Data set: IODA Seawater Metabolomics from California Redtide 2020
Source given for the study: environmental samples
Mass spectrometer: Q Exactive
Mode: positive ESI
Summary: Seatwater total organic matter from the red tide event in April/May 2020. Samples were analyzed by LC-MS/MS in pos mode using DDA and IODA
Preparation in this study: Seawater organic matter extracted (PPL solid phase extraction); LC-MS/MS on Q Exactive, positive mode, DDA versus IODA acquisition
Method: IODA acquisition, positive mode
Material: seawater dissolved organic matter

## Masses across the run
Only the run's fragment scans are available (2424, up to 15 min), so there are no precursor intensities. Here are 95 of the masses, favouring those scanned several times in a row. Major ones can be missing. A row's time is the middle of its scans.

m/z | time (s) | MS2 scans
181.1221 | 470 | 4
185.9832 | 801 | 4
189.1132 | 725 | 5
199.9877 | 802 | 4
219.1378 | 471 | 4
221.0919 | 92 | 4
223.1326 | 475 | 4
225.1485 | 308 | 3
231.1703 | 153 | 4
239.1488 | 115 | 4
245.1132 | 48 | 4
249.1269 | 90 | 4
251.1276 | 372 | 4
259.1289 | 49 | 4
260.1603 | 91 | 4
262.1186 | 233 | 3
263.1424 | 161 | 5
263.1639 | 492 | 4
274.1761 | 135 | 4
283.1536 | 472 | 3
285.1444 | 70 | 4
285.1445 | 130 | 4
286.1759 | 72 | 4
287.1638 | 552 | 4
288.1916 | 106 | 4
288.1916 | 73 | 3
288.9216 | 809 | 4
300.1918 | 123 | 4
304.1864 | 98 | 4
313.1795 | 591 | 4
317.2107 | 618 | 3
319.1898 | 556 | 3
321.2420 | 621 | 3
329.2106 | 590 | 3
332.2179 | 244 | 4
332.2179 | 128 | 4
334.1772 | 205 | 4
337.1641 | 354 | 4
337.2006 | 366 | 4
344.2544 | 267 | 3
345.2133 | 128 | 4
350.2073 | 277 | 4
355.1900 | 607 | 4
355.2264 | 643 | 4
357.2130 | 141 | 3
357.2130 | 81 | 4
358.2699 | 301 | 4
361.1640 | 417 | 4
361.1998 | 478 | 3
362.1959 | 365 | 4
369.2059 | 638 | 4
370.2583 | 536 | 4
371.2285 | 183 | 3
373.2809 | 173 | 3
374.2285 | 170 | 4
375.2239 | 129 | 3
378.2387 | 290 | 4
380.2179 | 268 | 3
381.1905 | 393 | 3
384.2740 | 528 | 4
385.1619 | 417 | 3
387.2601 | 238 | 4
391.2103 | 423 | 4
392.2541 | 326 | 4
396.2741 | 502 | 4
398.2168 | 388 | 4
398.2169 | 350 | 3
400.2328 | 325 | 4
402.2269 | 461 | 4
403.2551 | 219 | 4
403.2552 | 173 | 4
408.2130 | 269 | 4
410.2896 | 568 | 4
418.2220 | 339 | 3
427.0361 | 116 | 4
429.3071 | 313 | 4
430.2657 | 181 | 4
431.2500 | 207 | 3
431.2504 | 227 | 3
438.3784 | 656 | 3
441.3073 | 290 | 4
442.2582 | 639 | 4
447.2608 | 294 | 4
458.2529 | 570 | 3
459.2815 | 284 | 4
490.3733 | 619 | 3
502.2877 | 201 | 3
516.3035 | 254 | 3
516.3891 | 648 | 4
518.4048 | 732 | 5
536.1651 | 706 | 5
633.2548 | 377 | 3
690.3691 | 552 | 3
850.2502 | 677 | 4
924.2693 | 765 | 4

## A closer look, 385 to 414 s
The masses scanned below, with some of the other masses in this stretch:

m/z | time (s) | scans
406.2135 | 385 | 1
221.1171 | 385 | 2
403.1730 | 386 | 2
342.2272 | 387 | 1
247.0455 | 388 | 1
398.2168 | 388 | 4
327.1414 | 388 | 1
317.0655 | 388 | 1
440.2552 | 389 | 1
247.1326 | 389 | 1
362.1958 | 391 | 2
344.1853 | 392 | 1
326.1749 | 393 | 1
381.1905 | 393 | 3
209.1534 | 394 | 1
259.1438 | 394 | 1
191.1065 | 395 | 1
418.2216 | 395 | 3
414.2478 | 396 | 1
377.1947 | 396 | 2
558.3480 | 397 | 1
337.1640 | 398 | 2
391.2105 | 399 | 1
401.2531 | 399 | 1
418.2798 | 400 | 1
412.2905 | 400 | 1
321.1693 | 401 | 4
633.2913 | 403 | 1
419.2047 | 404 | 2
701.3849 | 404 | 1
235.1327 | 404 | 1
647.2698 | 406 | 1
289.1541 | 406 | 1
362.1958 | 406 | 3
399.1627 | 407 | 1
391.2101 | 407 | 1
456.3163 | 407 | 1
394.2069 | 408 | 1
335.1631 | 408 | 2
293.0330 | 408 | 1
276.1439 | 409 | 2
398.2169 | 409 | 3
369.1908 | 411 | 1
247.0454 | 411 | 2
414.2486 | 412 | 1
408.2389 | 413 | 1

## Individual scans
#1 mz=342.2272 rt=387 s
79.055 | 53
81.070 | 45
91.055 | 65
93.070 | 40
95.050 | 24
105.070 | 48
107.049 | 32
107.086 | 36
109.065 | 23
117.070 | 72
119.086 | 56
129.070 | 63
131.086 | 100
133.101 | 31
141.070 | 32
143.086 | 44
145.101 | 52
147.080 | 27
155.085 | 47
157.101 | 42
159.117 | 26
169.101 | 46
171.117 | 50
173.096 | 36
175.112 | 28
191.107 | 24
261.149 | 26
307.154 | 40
Ion C18H32NO5+, likely [M+NH4]+ of C18H28O5; structure open. (p = 0.99).
Assigned peaks: 261.149 C16H21O3+ | 175.112 C12H15O+ | 173.096 C12H13O+ | 171.117 C13H15+ | 169.101 C13H13+ | 159.117 C12H15+ | 157.101 C12H13+ | 155.085 C12H11+ | 143.086 C11H11+ | 141.070 C11H9+ | 131.086 C10H11+ | 129.070 C10H9+ | 119.086 C9H11+ | 117.070 C9H9+ | 109.065 C7H9O+ | 107.086 C8H11+ | 107.049 C7H7O+ | 105.070 C8H9+ | 95.050 C6H7O+ | 93.070 C7H9+ | 91.055 C7H7+ | 81.070 C6H9+ | 79.055 C6H7+

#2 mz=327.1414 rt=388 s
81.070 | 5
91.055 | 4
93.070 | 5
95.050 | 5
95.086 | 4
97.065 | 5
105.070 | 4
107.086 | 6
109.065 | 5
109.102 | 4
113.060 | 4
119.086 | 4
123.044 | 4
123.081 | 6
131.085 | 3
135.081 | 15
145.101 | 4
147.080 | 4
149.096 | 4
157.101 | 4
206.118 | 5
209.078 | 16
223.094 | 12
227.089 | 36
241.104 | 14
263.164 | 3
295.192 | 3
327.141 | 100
Ion C14H24NaO7+, likely [M+Na]+ of C14H24O7; structure open. (p = 0.96).
Assigned peaks: 327.141 precursor | 241.104 C10H18NaO5+ loss of C4H6O2 | 227.089 C9H16NaO5+ | 223.094 C10H16NaO4+ | 209.078 C9H14NaO4+ | 157.101 C12H13+ | 149.096 C10H13O+ | 135.081 C9H11O+ | 131.085 C10H11+ | 123.081 C8H11O+ | 123.044 C7H7O2+ | 119.086 C9H11+ | 113.060 C6H9O2+ | 109.102 C8H13+ | 109.065 C7H9O+ | 107.086 C8H11+ | 105.070 C8H9+ | 97.065 C6H9O+ | 95.086 C7H11+ | 95.050 C6H7O+ | 93.070 C7H9+ | 91.055 C7H7+ | 81.070 C6H9+

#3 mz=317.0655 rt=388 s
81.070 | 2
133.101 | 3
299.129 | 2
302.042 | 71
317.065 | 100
Ion formula C16H13O7+; adduct and structure open. (p = 1.00).
Assigned peaks: 317.065 precursor | 302.042 C15H10O7+•

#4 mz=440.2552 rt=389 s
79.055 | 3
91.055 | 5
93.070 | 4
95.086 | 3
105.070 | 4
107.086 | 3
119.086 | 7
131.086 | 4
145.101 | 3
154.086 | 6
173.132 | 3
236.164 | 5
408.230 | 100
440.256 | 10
Ion formula probably C25H34N3O4+. This spectrum alone may not be enough to confirm it. (p = 0.52).
Assigned peaks: 440.256 precursor | 408.230 C24H30N3O3+ loss of CH4O | 236.164 C14H22NO2+ | 154.086 C8H12NO2+ | 119.086 C9H11+ | 91.055 C7H7+

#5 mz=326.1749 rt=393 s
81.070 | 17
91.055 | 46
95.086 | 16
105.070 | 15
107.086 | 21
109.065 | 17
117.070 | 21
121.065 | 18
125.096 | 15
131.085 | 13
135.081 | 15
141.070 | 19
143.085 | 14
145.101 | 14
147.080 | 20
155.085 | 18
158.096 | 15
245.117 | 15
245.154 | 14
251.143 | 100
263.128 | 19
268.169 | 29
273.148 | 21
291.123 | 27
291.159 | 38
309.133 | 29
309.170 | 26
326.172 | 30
Ion formula C20H24NO3+; adduct and structure open. (p = 0.97).
Assigned peaks: 326.172 precursor | 273.148 C17H21O3+ loss of C3H3N | 268.169 C18H22NO+ loss of C2H2O2 | 251.143 C18H19O+ loss of C2H5NO2 | 245.154 C16H21O2+ loss of C4H3NO | 245.117 C15H17O3+ loss of C5H7N | 158.096 C11H12N+ | 155.085 C12H11+ | 143.085 C11H11+ | 141.070 C11H9+ | 135.081 C9H11O+ | 131.085 C10H11+ | 125.096 C8H13O+ | 121.065 C8H9O+ | 117.070 C9H9+ | 109.065 C7H9O+ | 107.086 C8H11+ | 105.070 C8H9+ | 95.086 C7H11+ | 91.055 C7H7+ | 81.070 C6H9+

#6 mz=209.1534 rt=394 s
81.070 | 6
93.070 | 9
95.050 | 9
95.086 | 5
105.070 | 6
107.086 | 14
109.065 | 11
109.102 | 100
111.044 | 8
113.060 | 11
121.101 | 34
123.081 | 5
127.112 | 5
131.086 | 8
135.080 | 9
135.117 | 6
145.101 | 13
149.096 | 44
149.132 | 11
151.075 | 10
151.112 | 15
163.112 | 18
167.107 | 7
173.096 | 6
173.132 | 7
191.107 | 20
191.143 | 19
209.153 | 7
Ion formula C13H21O2+; adduct and structure open. (p = 1.00).
Assigned peaks: 209.153 precursor | 191.143 C13H19O+ loss of H2O | 173.132 C13H17+ loss of 2 H2O | 167.107 C10H15O2+ loss of C3H6 | 163.112 C11H15O+ loss of C2H6O | 151.112 C10H15O+ loss of C3H6O | 151.075 C9H11O2+ loss of C4H10 | 149.132 C11H17+ loss of C2H4O2 | 149.096 C10H13O+ loss of C3H8O | 135.117 C10H15+ loss of C3H6O2 | 135.080 C9H11O+ loss of C4H10O | 131.086 C10H11+ | 127.112 C8H15O+ loss of C5H6O | 123.081 C8H11O+ loss of C5H10O | 121.101 C9H13+ loss of C4H8O2 | 113.060 C6H9O2+ loss of C7H12 | 111.044 C6H7O2+ loss of C7H14 | 109.102 C8H13+ | 109.065 C7H9O+ | 107.086 C8H11+ | 105.070 C8H9+ | 95.086 C7H11+ | 95.050 C6H7O+ | 93.070 C7H9+ | 81.070 C6H9+

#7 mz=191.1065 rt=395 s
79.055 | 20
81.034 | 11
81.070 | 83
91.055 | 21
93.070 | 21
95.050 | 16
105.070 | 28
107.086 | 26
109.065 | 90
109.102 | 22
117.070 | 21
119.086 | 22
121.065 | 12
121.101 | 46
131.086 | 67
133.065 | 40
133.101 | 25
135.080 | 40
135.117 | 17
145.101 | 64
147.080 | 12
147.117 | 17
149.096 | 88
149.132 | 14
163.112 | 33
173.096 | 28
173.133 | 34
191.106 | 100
Ion formula C12H15O2+; adduct and structure open. (p = 1.00).
Assigned peaks: 191.106 precursor | 173.096 C12H13O+ loss of H2O | 163.112 C11H15O+ loss of CO | 149.096 C10H13O+ loss of C2H2O | 147.117 C11H15+ loss of CO2 | 135.117 C10H15+ loss of C2O2 | 135.080 C9H11O+ loss of C3H4O | 133.065 C9H9O+ loss of C3H6O | 131.086 C10H11+ loss of C2H4O2 | 121.101 C9H13+ loss of C3H2O2 | 121.065 C8H9O+ loss of C4H6O | 119.086 C9H11+ loss of C3H4O2 | 117.070 C9H9+ loss of C3H6O2 | 109.102 C8H13+ loss of C4H2O2 | 109.065 C7H9O+ loss of C5H6O | 107.086 C8H11+ loss of C4H4O2 | 105.070 C8H9+ loss of C4H6O2 | 95.050 C6H7O+ loss of C6H8O | 93.070 C7H9+ loss of C5H6O2 | 91.055 C7H7+ | 81.070 C6H9+ | 81.034 C5H5O+ | 79.055 C6H7+

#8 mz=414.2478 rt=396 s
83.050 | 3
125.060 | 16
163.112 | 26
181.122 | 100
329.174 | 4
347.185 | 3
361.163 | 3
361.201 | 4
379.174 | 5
Ion C21H36NO7+, likely [M+NH4]+ of C21H32O7; structure open. (p = 0.95).
Assigned peaks: 329.174 C20H25O4+ | 181.122 C11H17O2+ | 163.112 C11H15O+ | 125.060 C7H9O2+

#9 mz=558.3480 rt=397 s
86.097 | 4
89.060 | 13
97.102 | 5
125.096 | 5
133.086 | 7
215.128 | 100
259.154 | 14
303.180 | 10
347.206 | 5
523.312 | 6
Ion C25H52NO12+, likely [M+NH4]+ of C25H48O12; structure open. (p = 0.99).
Chance of each structure for C25H48O12 [M+NH4]+: O=C(O)CCCCCCCC(=O)OCCOCCOCCOCCOCCOCCOCCOCCO (in silico), p=13% | O=C(CCCCCCCC(=O)OCCOCCOCCOCCO)OCCOCCOCCOCCO (in silico), p=9% | something else, p=78%
Assigned peaks: 523.312 C25H47O11+ loss of H2O + NH3 | 303.180 C15H27O6+ | 259.154 C13H23O5+ | 215.128 C11H19O4+ | 125.096 C8H13O+ | 97.102 C7H13+ | 89.060 C4H9O2+

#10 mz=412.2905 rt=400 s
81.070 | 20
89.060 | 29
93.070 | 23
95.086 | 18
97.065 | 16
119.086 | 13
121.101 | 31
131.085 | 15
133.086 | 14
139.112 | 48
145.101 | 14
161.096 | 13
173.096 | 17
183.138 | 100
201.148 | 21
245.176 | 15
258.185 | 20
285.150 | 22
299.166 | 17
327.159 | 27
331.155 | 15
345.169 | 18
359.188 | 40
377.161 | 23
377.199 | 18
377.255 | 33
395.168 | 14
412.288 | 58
Low-mass fragments fit 139.112 C9H15O+, 131.085 C10H11+, 121.101 C9H13+, 119.086 C9H11+, 97.065 C6H9O+, 95.086 C7H11+, 93.070 C7H9+, 89.060 C4H9O2+, 81.070 C6H9+. Possible markers: 89.060 (polyethylene glycol unit).

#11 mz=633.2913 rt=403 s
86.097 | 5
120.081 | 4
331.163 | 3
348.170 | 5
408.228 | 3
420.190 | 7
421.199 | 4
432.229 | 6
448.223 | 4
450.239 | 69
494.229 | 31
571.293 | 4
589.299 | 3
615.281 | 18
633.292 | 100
Ion C34H41N4O8+, likely [M+H]+ of C34H40N4O8; structure open. (p = 0.97).
Assigned peaks: 633.292 precursor | 615.281 C34H39N4O7+ loss of H2O | 571.293 C33H39N4O5+ loss of CH2O3 | 494.229 C27H32N3O6+ | 450.239 C26H32N3O4+ | 448.223 C26H30N3O4+ | 432.229 C26H30N3O3+ | 348.170 C21H22N3O2+ | 120.081 C8H10N+ | 86.097 C5H12N+

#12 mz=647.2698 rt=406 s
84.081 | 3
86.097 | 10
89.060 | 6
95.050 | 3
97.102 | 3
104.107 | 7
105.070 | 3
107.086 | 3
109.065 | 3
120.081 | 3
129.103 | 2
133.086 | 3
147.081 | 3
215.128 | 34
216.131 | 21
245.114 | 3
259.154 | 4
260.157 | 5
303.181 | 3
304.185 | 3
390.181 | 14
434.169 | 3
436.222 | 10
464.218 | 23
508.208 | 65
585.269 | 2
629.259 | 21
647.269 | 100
Ion C34H39N4O9+, likely [M+H]+ of C34H38N4O9; structure open. (p = 0.93). Class: Tetrapyrroles and derivatives.
Assigned peaks: 647.269 precursor | 629.259 C34H37N4O8+ loss of H2O | 508.208 C27H30N3O7+ | 464.218 C26H30N3O5+ | 436.222 C25H30N3O4+ | 390.181 C23H24N3O3+ | 259.154 C13H23O5+ | 245.114 C10H17N2O5+ | 215.128 C11H19O4+ | 120.081 C8H10N+ | 109.065 C7H9O+ | 107.086 C8H11+ | 105.070 C8H9+ | 104.107 C5H14NO+ | 97.102 C7H13+ | 86.097 C5H12N+ | 84.081 C5H10N+

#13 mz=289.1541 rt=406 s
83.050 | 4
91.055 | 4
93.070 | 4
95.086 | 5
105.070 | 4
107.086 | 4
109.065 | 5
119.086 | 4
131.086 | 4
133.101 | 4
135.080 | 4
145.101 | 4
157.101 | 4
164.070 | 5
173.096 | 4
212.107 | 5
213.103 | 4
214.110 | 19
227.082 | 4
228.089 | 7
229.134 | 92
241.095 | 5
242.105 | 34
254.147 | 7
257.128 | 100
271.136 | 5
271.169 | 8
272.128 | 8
Ion C16H21N2O3+, likely [M+H]+ of C16H20N2O3; structure open. (p = 0.82).
Chance of each structure for C16H20N2O3 [M+H]+: Rollipyrrole, C=CC1=C(C)C(=O)NC1(C=C1NC(=O)C(CC)=C1C)OC, p=10% | CCC1=C(C)C(=O)NC1=Cc1[nH]c(C)c(C(=O)OC)c1C, p=4% | CCC1=C(C)C(=O)NC1=Cc1[nH]cc(CCC(=O)O)c1C, p=3% | something else, p=83%
Assigned peaks: 272.128 C16H18NO3+ loss of NH3 | 257.128 C15H17N2O2+ loss of CH4O | 242.105 C14H14N2O2+• | 229.134 C14H17N2O+ loss of C2H4O2 | 227.082 C13H11N2O2+ | 214.110 C13H14N2O+• | 212.107 C14H14NO+ loss of C2H7NO2 | 164.070 C9H10NO2+ | 157.101 C12H13+ | 131.086 C10H11+ | 119.086 C9H11+ | 109.065 C7H9O+ | 107.086 C8H11+ | 105.070 C8H9+ | 95.086 C7H11+

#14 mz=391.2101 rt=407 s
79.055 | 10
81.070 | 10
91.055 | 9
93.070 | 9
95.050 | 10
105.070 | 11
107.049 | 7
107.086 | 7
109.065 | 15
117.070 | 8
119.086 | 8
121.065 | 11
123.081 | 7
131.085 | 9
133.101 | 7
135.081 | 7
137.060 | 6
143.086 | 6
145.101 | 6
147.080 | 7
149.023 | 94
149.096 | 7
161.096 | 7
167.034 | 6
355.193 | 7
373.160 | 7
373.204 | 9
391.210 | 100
Low-mass fragments fit 149.096 C10H13O+, 143.086 C11H11+, 137.060 C8H9O2+, 135.081 C9H11O+, 131.085 C10H11+, 123.081 C8H11O+, 121.065 C8H9O+, 119.086 C9H11+, 117.070 C9H9+, 109.065 C7H9O+, 107.086 C8H11+, 107.049 C7H7O+, 105.070 C8H9+, 95.050 C6H7O+, 93.070 C7H9+, 91.055 C7H7+, 81.070 C6H9+, 79.055 C6H7+. Formula candidates: C22H31O6+, score 0.39.

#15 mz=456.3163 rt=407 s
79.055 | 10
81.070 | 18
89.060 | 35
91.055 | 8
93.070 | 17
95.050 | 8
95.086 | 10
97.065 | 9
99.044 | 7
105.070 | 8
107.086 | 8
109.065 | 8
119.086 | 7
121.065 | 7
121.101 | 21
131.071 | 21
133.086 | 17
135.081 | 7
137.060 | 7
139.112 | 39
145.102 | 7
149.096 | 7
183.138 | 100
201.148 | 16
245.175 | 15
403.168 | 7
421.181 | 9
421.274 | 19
Ion C21H46NO9+, likely [M+NH4]+ of C21H42O9; structure open. (p = 0.93).
Assigned peaks: 245.175 C13H25O4+ | 201.148 C11H21O3+ | 183.138 C11H19O2+ | 149.096 C10H13O+ | 139.112 C9H15O+ | 137.060 C8H9O2+ | 135.081 C9H11O+ | 131.071 C6H11O3+ | 121.101 C9H13+ | 121.065 C8H9O+ | 119.086 C9H11+ | 109.065 C7H9O+ | 107.086 C8H11+ | 105.070 C8H9+ | 99.044 C5H7O2+ | 97.065 C6H9O+ | 95.086 C7H11+ | 95.050 C6H7O+ | 93.070 C7H9+ | 91.055 C7H7+ | 89.060 C4H9O2+ | 81.070 C6H9+ | 79.055 C6H7+

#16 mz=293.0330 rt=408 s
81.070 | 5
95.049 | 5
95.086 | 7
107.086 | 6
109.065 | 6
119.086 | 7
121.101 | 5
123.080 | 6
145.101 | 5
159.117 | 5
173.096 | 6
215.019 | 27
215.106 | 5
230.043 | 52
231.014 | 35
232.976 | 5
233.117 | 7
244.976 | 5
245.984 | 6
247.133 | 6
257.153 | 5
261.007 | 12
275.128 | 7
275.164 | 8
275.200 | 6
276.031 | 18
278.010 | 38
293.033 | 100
Losses from the precursor: CH4O to 261.007. Low-mass fragments fit 123.080 C8H11O+, 109.065 C7H9O+, 107.086 C8H11+, 95.086 C7H11+, 95.049 C6H7O+, 81.070 C6H9+. Formula candidates: C10H13O8S+, score 0.31.

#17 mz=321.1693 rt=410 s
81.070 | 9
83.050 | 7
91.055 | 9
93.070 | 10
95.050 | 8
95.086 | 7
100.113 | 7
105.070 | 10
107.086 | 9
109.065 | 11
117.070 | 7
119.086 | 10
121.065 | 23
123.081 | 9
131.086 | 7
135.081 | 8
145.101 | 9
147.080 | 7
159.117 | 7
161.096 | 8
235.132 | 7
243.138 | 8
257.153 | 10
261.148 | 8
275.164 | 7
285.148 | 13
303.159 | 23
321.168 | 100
Losses from the precursor: H2O to 303.159, 2 H2O to 285.148, C2H4O2 to 261.148, CH2O2 + H2O to 257.153. Low-mass fragments fit 159.117 C12H15+, 135.081 C9H11O+, 131.086 C10H11+, 123.081 C8H11O+, 121.065 C8H9O+, 119.086 C9H11+, 117.070 C9H9+, 109.065 C7H9O+, 107.086 C8H11+, 105.070 C8H9+, 100.113 C6H14N+, 95.086 C7H11+, 95.050 C6H7O+, 93.070 C7H9+, 91.055 C7H7+, 83.050 C5H7O+, 81.070 C6H9+. Possible markers: 91.055 (benzyl or tropylium).

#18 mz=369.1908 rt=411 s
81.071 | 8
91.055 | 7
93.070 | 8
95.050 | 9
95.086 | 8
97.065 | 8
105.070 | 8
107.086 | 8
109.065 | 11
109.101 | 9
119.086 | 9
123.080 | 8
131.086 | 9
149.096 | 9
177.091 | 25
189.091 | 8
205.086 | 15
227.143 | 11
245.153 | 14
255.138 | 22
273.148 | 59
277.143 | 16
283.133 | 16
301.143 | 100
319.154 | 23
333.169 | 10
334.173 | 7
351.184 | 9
Ion formula C19H29O7+; adduct and structure open. (p = 0.99).
Assigned peaks: 333.169 C19H25O5+ loss of 2 H2O | 319.154 C18H23O5+ | 301.143 C18H21O4+ | 283.133 C18H19O3+ | 277.143 C16H21O4+ loss of C3H8O3 | 273.148 C17H21O3+ | 255.138 C17H19O2+ | 245.153 C16H21O2+ | 227.143 C16H19O+ | 205.086 C12H13O3+ | 189.091 C12H13O2+ | 177.091 C11H13O2+ | 149.096 C10H13O+ | 131.086 C10H11+ | 123.080 C8H11O+ | 119.086 C9H11+ | 109.101 C8H13+ | 109.065 C7H9O+ | 107.086 C8H11+ | 105.070 C8H9+ | 97.065 C6H9O+ | 95.086 C7H11+ | 95.050 C6H7O+ | 93.070 C7H9+ | 91.055 C7H7+ | 81.071 C6H9+

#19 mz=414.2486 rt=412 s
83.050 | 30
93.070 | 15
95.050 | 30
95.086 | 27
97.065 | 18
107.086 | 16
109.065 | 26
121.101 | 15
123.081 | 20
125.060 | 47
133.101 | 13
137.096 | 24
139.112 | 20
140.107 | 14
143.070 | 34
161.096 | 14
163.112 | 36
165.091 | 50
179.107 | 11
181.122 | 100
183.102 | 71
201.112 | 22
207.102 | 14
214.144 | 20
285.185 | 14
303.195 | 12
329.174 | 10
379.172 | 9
Ion C21H36NO7+, likely [M+H]+ of C21H35NO7; structure open. (p = 0.89).
Assigned peaks: 329.174 C20H25O4+ | 303.195 C19H27O3+ | 285.185 C19H25O2+ | 214.144 C11H20NO3+ | 207.102 C12H15O3+ | 201.112 C10H17O4+ | 183.102 C10H15O3+ | 181.122 C11H17O2+ | 179.107 C11H15O2+ | 165.091 C10H13O2+ | 163.112 C11H15O+ | 161.096 C11H13O+ | 143.070 C7H11O3+ | 140.107 C8H14NO+ | 139.112 C9H15O+ | 137.096 C9H13O+ | 125.060 C7H9O2+ | 123.081 C8H11O+ | 121.101 C9H13+ | 109.065 C7H9O+ | 107.086 C8H11+ | 97.065 C6H9O+ | 95.086 C7H11+ | 95.050 C6H7O+ | 93.070 C7H9+ | 83.050 C5H7O+

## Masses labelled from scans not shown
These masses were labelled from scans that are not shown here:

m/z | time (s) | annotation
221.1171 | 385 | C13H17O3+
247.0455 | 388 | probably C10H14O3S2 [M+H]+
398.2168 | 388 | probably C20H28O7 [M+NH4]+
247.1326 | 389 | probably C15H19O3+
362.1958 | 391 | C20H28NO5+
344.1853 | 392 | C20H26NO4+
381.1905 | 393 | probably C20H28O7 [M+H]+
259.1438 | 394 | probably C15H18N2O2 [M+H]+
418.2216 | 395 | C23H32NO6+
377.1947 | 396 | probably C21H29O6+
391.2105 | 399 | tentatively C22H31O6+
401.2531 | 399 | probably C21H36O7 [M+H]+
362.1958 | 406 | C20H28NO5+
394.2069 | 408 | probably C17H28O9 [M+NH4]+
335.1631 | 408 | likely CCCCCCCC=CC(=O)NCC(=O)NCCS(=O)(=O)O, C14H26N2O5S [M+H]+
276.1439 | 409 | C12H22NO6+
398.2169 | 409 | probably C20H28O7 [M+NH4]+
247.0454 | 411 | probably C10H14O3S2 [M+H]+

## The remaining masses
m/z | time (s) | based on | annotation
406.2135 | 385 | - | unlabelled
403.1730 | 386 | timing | probably [M+Na]+ of the molecule that gives 398.2168 (C20H28O7)
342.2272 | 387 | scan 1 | probably C18H28O5 [M+NH4]+
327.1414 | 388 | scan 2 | probably C14H24O7 [M+Na]+
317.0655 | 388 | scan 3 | C16H13O7+
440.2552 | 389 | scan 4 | tentatively C25H34N3O4+
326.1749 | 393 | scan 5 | C20H24NO3+
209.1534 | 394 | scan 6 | C13H21O2+
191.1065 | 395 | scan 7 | C12H15O2+
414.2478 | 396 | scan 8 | probably C21H32O7 [M+NH4]+
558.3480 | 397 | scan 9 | probably C25H48O12 [M+NH4]+
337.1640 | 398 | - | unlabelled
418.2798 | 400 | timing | probably [M+NH4]+ of the molecule that gives 401.2531 (C21H36O7)
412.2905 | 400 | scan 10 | unlabelled
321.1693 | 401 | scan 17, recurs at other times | unlabelled (perhaps background, or a peak's tail)
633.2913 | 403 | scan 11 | probably C34H40N4O8 [M+H]+
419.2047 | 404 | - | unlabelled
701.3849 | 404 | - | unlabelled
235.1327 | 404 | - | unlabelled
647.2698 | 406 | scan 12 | probably C34H38N4O9 [M+H]+
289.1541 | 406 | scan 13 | probably C16H20N2O3 [M+H]+
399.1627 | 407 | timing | probably [M+Na]+ of the molecule that gives 394.2069 (C17H28O9)
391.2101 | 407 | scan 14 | unlabelled
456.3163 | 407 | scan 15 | probably C21H42O9 [M+NH4]+
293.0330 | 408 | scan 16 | unlabelled
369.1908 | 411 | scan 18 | C19H29O7+
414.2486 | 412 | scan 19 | probably C21H35NO7 [M+H]+
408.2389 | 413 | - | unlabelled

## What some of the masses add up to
- At 388 s, 2 masses probably come from one molecule, C20H28O7: 398.2168 [M+NH4]+ and 403.1730 [M+Na]+.
- At 399 s, 2 masses probably come from one molecule, C21H36O7: 401.2531 [M+H]+ and 418.2798 [M+NH4]+.
- At 408 s, 2 masses probably come from one molecule, C17H28O9: 394.2069 [M+NH4]+ and 399.1627 [M+Na]+.